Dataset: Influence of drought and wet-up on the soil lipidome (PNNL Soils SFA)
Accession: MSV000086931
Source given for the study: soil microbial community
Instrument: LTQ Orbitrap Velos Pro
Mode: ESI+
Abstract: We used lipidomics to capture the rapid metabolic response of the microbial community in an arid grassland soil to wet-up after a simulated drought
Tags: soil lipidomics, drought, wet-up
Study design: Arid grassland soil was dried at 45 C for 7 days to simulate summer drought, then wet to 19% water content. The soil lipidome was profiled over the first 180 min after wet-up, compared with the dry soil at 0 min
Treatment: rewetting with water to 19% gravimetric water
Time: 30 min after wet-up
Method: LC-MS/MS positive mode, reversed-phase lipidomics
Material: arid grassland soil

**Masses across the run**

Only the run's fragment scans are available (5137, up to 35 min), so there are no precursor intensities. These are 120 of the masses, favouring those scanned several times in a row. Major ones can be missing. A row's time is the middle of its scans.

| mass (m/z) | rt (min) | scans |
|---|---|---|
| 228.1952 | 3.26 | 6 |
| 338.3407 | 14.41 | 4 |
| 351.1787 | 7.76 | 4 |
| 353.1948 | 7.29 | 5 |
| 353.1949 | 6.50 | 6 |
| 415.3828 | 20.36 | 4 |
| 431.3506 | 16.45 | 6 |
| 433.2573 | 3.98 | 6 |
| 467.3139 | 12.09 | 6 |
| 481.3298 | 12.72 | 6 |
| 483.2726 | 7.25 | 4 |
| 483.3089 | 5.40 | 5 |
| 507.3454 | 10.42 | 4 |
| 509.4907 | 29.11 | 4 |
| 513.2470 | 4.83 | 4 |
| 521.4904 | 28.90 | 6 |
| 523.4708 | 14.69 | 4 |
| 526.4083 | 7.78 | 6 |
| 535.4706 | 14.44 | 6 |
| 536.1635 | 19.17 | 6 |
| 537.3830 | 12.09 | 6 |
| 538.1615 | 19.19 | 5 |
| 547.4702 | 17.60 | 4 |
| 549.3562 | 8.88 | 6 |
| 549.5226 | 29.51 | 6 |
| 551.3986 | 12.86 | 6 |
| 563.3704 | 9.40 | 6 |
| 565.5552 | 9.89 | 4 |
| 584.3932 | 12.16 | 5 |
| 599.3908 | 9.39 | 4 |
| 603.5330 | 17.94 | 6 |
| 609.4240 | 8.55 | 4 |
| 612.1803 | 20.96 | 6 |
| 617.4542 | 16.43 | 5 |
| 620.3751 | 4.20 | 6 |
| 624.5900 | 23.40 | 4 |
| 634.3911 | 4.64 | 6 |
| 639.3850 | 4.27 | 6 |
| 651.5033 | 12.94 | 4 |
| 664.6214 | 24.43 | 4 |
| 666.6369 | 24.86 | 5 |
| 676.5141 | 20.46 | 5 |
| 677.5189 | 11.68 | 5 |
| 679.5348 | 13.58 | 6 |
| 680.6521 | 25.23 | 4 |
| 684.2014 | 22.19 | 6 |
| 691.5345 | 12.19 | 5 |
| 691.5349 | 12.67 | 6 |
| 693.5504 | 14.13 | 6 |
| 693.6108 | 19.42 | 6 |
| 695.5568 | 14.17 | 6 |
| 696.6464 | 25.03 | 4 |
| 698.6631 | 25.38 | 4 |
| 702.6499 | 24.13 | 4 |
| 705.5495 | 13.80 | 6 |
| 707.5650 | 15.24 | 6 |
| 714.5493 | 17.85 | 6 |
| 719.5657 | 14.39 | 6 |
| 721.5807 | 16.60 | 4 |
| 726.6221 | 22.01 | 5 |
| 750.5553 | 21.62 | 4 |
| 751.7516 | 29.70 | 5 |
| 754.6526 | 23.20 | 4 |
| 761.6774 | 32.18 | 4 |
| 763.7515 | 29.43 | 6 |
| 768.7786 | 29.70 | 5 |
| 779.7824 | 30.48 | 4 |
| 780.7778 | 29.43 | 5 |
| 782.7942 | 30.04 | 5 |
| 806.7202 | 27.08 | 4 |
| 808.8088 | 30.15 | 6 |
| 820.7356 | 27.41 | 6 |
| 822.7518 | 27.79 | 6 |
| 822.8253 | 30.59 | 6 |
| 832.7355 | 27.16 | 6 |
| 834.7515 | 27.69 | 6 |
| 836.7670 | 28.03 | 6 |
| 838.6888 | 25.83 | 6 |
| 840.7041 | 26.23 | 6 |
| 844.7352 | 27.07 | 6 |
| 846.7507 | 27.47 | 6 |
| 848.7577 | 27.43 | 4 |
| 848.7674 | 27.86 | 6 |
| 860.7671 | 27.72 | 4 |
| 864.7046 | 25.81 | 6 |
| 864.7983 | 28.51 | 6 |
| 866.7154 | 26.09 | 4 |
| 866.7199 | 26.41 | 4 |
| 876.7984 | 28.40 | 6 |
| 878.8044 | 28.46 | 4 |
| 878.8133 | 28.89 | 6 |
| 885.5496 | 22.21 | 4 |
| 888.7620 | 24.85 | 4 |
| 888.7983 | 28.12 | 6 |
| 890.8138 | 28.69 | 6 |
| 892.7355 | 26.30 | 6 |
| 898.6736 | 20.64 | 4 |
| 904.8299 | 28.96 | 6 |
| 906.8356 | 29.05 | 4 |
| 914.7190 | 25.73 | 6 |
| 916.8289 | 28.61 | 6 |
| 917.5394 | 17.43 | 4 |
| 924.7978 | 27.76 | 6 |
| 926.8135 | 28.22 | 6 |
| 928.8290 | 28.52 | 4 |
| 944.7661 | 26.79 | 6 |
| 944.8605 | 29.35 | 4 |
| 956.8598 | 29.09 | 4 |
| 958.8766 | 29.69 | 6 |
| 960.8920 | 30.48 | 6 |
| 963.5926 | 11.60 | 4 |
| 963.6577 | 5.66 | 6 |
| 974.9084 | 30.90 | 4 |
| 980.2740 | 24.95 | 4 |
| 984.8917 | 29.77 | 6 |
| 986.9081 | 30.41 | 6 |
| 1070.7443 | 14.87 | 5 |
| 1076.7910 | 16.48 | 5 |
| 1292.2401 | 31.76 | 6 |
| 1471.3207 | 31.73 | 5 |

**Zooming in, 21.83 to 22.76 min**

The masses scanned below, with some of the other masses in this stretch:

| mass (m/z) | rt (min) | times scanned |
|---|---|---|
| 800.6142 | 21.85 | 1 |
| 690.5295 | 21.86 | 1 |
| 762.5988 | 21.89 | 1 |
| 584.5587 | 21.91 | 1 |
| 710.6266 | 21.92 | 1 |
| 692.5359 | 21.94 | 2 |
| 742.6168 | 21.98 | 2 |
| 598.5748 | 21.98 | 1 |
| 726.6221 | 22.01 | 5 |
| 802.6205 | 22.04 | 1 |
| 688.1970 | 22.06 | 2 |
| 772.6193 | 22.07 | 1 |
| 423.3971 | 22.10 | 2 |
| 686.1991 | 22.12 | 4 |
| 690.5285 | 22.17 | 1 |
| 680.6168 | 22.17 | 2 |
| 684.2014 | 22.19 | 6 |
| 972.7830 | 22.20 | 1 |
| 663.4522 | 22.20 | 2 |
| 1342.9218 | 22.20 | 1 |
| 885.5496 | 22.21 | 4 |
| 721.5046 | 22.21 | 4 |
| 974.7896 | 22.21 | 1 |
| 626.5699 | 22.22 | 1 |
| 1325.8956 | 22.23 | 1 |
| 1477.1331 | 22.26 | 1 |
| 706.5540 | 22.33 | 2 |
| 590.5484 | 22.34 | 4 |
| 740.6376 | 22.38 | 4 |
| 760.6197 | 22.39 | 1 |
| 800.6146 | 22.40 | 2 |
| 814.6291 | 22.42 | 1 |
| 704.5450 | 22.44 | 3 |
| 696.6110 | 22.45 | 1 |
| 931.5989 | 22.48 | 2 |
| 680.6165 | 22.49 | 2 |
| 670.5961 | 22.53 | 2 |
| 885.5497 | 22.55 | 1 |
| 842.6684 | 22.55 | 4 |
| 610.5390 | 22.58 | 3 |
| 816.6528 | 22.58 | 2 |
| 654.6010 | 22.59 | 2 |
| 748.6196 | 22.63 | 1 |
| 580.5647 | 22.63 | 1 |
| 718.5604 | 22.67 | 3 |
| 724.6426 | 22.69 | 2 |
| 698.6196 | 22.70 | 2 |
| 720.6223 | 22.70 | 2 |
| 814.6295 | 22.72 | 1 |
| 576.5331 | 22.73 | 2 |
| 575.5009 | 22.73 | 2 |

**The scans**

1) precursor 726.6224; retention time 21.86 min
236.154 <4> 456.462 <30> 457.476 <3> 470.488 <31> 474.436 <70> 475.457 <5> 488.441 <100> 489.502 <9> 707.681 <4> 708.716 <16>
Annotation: Composition C43H84NO7+; not identified further. This scan alone may not settle the call.

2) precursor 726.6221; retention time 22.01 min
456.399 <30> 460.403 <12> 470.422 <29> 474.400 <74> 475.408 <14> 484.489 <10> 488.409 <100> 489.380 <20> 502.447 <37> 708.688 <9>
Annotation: Composition C43H84NO7+; not identified further. This scan alone may not settle the call.

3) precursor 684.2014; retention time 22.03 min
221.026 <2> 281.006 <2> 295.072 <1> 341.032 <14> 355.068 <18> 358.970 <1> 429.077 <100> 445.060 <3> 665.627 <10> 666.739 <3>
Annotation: Likely siloxane background ion. This scan alone may not settle the call. (p = 0.93)

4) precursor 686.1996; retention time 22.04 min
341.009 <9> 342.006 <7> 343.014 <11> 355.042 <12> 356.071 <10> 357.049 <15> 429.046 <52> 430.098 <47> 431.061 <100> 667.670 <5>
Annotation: Likely siloxane background ion. This scan alone may not settle the call. (p = 0.93)

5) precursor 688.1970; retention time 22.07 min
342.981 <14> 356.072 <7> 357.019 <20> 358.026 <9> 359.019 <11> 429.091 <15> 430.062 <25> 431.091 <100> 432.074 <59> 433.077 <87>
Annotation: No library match. Ranked ion formulas (unconfirmed): C34H35NNaO13+ 0.09.

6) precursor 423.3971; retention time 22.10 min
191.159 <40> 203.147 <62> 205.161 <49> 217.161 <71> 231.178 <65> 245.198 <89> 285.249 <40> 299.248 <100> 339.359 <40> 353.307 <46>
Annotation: Ion formula probably C31H51+. This scan alone may not settle the call. Much of the strong signal is not assigned to this ion.

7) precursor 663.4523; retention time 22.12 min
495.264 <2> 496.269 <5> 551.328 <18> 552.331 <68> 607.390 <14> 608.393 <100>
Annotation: C42H64O4P+; most likely C42H63O4P as [M+H]+. No structure assigned.

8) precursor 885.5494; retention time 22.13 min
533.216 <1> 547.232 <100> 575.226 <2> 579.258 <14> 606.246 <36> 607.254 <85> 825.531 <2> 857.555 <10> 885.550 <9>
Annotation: [M+H]+ of C55H72N4O6; a weak lead is Pheophytin-b, C=Cc1c(C)c2cc3nc(c4c5[nH]c(cc6nc(cc1[nH]2)C(C=O)=C6CC)c(C)c5C(=O)C4C(=O)OC)C(CCC(=O)OCC=C(C)CCCC(C)CCCC(C)CCCC(C)C)C3C or something close to it. (p = 0.67).
Assigned peaks: 547.232: C33H31N4O4+ | 579.258: C34H35N4O5+ | 606.246: C35H34N4O6+• | 607.254: C35H35N4O6+ | 857.555: C54H73N4O5+ (loss of CO) | 885.550: C55H73N4O6+ precursor

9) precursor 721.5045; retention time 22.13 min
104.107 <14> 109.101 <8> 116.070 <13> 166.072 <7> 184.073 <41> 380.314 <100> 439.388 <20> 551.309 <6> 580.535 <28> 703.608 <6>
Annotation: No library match. No formula scored well. By mass alone: 116.070 C5H10NO2+, 109.101 C8H13+, 104.107 C5H14NO+.

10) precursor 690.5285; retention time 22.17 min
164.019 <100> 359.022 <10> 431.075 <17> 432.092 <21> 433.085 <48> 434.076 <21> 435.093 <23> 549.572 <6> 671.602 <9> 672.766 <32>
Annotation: Ion formula probably C41H72NO7+.

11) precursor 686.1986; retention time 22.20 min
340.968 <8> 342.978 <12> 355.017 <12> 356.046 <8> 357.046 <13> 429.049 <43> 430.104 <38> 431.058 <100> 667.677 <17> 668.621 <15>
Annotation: Likely siloxane background ion. This scan alone may not settle the call. (p = 0.93)

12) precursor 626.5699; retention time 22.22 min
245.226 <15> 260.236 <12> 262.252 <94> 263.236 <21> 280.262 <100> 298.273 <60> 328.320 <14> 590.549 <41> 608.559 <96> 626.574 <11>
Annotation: C38H76NO5+; most likely C38H75NO5 as [M+H]+. No structure assigned. (p = 0.99). Likely class: Sphingolipids.
Assigned peaks: 245.226: C18H29+ | 260.236: C18H30N+ | 262.252: C18H32N+ | 263.236: C18H31O+ | 280.262: C18H34NO+ | 298.273: C18H36NO2+ | 328.320: C20H42NO2+ | 590.549: C38H72NO3+ (loss of 2 H2O) | 608.559: C38H74NO4+ (loss of H2O) | 626.574: C38H76NO5+ precursor

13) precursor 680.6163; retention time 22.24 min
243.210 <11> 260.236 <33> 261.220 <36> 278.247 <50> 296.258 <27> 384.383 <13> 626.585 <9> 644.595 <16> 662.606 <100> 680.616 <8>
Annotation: C42H82NO5+; most likely C42H81NO5 as [M+H]+. No structure assigned. (p = 0.93).
Assigned peaks: 243.210: C18H27+ | 260.236: C18H30N+ | 261.220: C18H29O+ | 278.247: C18H32NO+ | 296.258: C18H34NO2+ | 384.383: C24H50NO2+ | 626.585: C42H76NO2+ (loss of 3 H2O) | 644.595: C42H78NO3+ (loss of 2 H2O) | 662.606: C42H80NO4+ (loss of H2O) | 680.616: C42H82NO5+ precursor

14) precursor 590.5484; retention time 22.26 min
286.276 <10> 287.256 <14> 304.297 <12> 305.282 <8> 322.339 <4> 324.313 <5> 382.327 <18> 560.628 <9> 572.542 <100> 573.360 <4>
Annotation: Composition C38H72NO3+; not identified further. This scan alone may not settle the call.

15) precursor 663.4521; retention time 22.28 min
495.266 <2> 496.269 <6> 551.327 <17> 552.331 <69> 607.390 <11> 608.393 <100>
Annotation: C42H64O4P+; most likely C42H63O4P as [M+H]+. No structure assigned.

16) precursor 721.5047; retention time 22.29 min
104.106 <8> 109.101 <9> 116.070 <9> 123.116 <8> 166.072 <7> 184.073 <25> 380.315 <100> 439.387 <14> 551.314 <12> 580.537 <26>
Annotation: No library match. No formula scored well. By mass alone: 123.116 C9H15+, 116.070 C5H10NO2+, 109.101 C8H13+.

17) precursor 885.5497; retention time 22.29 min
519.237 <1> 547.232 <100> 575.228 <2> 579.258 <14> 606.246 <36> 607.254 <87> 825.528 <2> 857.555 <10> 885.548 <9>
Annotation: [M+H]+ of C55H72N4O6; a weak lead is Pheophytin-b, C=Cc1c(C)c2cc3nc(c4c5[nH]c(cc6nc(cc1[nH]2)C(C=O)=C6CC)c(C)c5C(=O)C4C(=O)OC)C(CCC(=O)OCC=C(C)CCCC(C)CCCC(C)CCCC(C)C)C3C or something close to it. (p = 0.67).
Assigned peaks: 547.232: C33H31N4O4+ | 579.258: C34H35N4O5+ | 606.246: C35H34N4O6+• | 607.254: C35H35N4O6+ | 857.555: C54H73N4O5+ (loss of CO) | 885.548: C55H73N4O6+ precursor

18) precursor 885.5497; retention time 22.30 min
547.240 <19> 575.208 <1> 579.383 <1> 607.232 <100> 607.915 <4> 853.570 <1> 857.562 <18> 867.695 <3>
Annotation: Ion formula probably C55H73N4O6+. Much of the strong signal is not assigned to this ion.

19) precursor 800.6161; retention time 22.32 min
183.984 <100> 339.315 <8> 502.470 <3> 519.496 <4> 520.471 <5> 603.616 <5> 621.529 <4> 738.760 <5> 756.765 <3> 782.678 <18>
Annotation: Ion formula probably C45H87NO8P+. This scan alone may not settle the call. Much of the strong signal is not assigned to this ion.

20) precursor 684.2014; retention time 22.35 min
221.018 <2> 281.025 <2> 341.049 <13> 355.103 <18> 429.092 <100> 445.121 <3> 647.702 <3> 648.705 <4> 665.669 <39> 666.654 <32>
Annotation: Likely siloxane background ion. This scan alone may not settle the call. (p = 0.93)

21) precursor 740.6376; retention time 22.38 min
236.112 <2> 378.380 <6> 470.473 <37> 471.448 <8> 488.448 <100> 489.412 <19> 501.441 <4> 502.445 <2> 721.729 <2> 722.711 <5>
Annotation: Composition C44H86NO7+; not identified further. This scan alone may not settle the call.

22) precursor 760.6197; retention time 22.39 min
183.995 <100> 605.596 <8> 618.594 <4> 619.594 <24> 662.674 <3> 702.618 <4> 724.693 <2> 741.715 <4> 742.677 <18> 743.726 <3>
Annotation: Ion formula probably C43H87NO7P+. This scan alone may not settle the call.

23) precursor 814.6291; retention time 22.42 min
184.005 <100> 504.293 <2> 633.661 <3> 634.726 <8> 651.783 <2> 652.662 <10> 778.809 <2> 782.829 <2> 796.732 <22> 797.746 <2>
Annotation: Ion formula probably C46H89NO8P+. This scan alone may not settle the call. Much of the strong signal is not assigned to this ion.

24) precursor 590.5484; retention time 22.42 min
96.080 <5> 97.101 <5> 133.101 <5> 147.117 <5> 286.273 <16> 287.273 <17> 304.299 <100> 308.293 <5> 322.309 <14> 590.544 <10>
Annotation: Likely the lipid Cer 38:3;O2 (C38H71NO3, [M+H]+). (p = 0.73).
Assigned peaks: 96.080: C6H10N+ | 97.101: C7H13+ | 133.101: C10H13+ | 147.117: C11H15+ | 286.273: C17H36NO2+ | 287.273: C21H35+ | 304.299: C21H38N+ | 308.293: C20H38NO+ | 322.309: C21H40NO+ | 590.544: C38H72NO3+ precursor

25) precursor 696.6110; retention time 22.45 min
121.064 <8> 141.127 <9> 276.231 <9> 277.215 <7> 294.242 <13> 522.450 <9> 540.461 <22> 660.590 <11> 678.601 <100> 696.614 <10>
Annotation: C42H82NO6+; most likely C42H81NO6 as [M+H]+. No structure assigned. (p = 0.93).
Assigned peaks: 121.064: C8H9O+ | 141.127: C9H17O+ | 276.231: C18H30NO+ | 277.215: C18H29O2+ | 294.242: C18H32NO2+ | 522.450: C32H60NO4+ | 540.461: C32H62NO5+ | 660.590: C42H78NO4+ (loss of 2 H2O) | 678.601: C42H80NO5+ (loss of H2O) | 696.614: C42H82NO6+ precursor

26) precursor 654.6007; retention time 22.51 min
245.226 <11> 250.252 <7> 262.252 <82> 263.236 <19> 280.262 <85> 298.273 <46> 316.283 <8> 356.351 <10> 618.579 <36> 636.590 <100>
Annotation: C40H80NO5+; most likely C40H79NO5 as [M+H]+. No structure assigned. (p = 0.97).
Assigned peaks: 245.226: C18H29+ | 250.252: C17H32N+ | 262.252: C18H32N+ | 263.236: C18H31O+ | 280.262: C18H34NO+ | 298.273: C18H36NO2+ | 316.283: C18H38NO3+ | 356.351: C22H46NO2+ | 618.579: C40H76NO3+ (loss of 2 H2O) | 636.590: C40H78NO4+ (loss of H2O)

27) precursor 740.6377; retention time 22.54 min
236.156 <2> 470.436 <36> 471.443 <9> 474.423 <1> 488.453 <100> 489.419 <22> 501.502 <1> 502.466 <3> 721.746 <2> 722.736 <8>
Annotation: Ion formula probably C44H86NO7+. This scan alone may not settle the call.

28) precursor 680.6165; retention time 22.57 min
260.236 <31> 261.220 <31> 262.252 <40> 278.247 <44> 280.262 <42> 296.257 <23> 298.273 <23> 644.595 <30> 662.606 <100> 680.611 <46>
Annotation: C42H82NO5+; most likely C42H81NO5 as [M+H]+. No structure assigned. (p = 0.89).
Assigned peaks: 260.236: C18H30N+ | 261.220: C18H29O+ | 262.252: C18H32N+ | 278.247: C18H32NO+ | 280.262: C18H34NO+ | 296.257: C18H34NO2+ | 298.273: C18H36NO2+ | 644.595: C42H78NO3+ (loss of 2 H2O) | 662.606: C42H80NO4+ (loss of H2O) | 680.611: C42H82NO5+ precursor

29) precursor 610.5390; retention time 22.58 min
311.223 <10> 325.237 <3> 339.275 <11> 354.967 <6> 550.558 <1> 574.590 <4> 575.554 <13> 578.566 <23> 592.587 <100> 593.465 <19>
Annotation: Likely inorganic or metal-containing ion. (p = 0.80)

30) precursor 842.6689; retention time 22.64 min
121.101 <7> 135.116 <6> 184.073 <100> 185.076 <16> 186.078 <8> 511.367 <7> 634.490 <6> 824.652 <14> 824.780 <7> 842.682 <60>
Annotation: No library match. No formula scored well. By mass alone: 135.116 C10H15+, 121.101 C9H13+.

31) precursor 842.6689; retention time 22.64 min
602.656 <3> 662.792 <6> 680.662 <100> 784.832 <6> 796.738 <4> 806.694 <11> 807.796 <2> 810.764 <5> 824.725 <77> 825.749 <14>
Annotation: Ion formula probably C48H92NO10+. This scan alone may not settle the call.

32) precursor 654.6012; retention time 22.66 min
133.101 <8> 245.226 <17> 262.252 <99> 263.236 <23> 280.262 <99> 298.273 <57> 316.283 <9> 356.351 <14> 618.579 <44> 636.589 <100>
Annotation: C40H80NO5+; most likely C40H79NO5 as [M+H]+. No structure assigned. (p = 0.99).
Assigned peaks: 133.101: C10H13+ | 245.226: C18H29+ | 262.252: C18H32N+ | 263.236: C18H31O+ | 280.262: C18H34NO+ | 298.273: C18H36NO2+ | 316.283: C18H38NO3+ | 356.351: C22H46NO2+ | 618.579: C40H76NO3+ (loss of 2 H2O) | 636.589: C40H78NO4+ (loss of H2O)

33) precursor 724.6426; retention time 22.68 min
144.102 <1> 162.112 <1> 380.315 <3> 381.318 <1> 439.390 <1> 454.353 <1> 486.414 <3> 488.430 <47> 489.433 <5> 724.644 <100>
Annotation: Precursor ion composition C44H86NO6+; no structure assigned.
Assigned peaks: 380.315: C23H42NO3+ | 486.414: C28H56NO5+ | 488.430: C28H58NO5+ | 724.644: C44H86NO6+ precursor

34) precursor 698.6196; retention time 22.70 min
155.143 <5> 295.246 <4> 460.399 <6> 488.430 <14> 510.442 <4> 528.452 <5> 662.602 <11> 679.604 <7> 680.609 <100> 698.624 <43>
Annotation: Likely inorganic or metal-containing ion. This scan alone may not settle the call. (p = 0.78)

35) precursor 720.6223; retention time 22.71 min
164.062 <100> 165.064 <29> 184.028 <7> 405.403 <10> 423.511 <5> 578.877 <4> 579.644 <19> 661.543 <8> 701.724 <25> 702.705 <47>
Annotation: Tentatively the lipid LPC O-33:0 (C41H86NO6P, [M+H]+). This scan alone may not settle the call. (p = 0.75).
Assigned peaks: 579.644: C40H83O+

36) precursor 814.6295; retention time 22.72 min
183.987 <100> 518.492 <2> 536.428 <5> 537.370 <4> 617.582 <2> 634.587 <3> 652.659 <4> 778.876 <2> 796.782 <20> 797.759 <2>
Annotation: Composition C46H89NO8P+; not identified further.

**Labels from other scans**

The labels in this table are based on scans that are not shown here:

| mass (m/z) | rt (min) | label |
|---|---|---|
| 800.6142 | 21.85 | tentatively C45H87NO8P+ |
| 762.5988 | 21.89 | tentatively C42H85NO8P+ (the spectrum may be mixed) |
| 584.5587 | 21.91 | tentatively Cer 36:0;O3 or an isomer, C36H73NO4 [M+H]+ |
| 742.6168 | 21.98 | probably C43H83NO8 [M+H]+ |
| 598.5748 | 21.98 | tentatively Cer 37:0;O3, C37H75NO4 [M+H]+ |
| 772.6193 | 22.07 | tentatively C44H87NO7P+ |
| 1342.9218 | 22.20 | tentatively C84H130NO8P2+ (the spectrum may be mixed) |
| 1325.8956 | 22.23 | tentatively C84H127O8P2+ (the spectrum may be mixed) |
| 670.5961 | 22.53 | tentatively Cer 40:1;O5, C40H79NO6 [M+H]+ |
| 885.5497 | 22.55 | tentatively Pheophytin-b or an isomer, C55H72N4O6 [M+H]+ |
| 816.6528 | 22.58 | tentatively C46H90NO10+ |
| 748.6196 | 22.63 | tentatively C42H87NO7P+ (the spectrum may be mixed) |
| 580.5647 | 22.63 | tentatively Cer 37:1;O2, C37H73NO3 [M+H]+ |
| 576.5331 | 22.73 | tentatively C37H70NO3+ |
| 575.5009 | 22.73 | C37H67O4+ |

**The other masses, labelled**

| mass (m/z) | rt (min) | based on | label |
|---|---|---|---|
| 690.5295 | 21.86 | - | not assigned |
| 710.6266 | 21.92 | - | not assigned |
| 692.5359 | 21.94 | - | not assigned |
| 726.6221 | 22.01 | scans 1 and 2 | probably C43H84NO7+ |
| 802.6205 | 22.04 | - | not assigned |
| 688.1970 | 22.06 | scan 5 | not assigned |
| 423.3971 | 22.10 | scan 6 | tentatively C31H51+ (the spectrum may be mixed) |
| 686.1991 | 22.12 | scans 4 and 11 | probably a siloxane background ion |
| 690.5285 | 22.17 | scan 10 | tentatively C41H72NO7+ |
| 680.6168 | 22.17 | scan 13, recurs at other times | probably C42H81NO5 [M+H]+ (perhaps background, or a peak's tail) |
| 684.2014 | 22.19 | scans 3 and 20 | probably a siloxane background ion |
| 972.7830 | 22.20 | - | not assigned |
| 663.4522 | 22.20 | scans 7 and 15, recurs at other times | probably C42H63O4P [M+H]+ (perhaps background, or a peak's tail) |
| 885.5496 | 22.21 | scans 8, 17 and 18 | tentatively Pheophytin-b or an isomer, C55H72N4O6 [M+H]+ |
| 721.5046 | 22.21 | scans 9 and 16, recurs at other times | not assigned (perhaps background, or a peak's tail) |
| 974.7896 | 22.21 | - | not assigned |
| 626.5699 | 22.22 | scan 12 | probably C38H75NO5 [M+H]+ |
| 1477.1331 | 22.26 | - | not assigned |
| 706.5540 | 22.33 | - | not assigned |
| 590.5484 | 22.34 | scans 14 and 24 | likely Cer 38:3;O2, C38H71NO3 [M+H]+ |
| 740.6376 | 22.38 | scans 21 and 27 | probably C44H86NO7+ |
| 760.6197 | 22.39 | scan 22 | tentatively C43H87NO7P+ |
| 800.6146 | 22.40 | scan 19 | tentatively C45H87NO8P+ (the spectrum may be mixed) |
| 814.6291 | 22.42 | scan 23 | tentatively C46H89NO8P+ (the spectrum may be mixed) |
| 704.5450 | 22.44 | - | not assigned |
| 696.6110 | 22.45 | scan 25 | probably C42H81NO6 [M+H]+ |
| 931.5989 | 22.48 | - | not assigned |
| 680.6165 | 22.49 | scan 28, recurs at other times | probably C42H81NO5 [M+H]+ (perhaps background, or a peak's tail) |
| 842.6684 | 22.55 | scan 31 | tentatively C48H92NO10+ |
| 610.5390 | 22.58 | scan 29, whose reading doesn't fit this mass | not assigned |
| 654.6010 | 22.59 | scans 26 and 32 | probably C40H79NO5 [M+H]+ |
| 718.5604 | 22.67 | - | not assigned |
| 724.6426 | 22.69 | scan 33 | C44H86NO6+ |
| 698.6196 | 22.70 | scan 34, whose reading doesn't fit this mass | not assigned |
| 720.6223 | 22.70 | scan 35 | tentatively LPC O-33:0, C41H86NO6P [M+H]+ |
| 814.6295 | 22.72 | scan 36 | probably C46H89NO8P+ |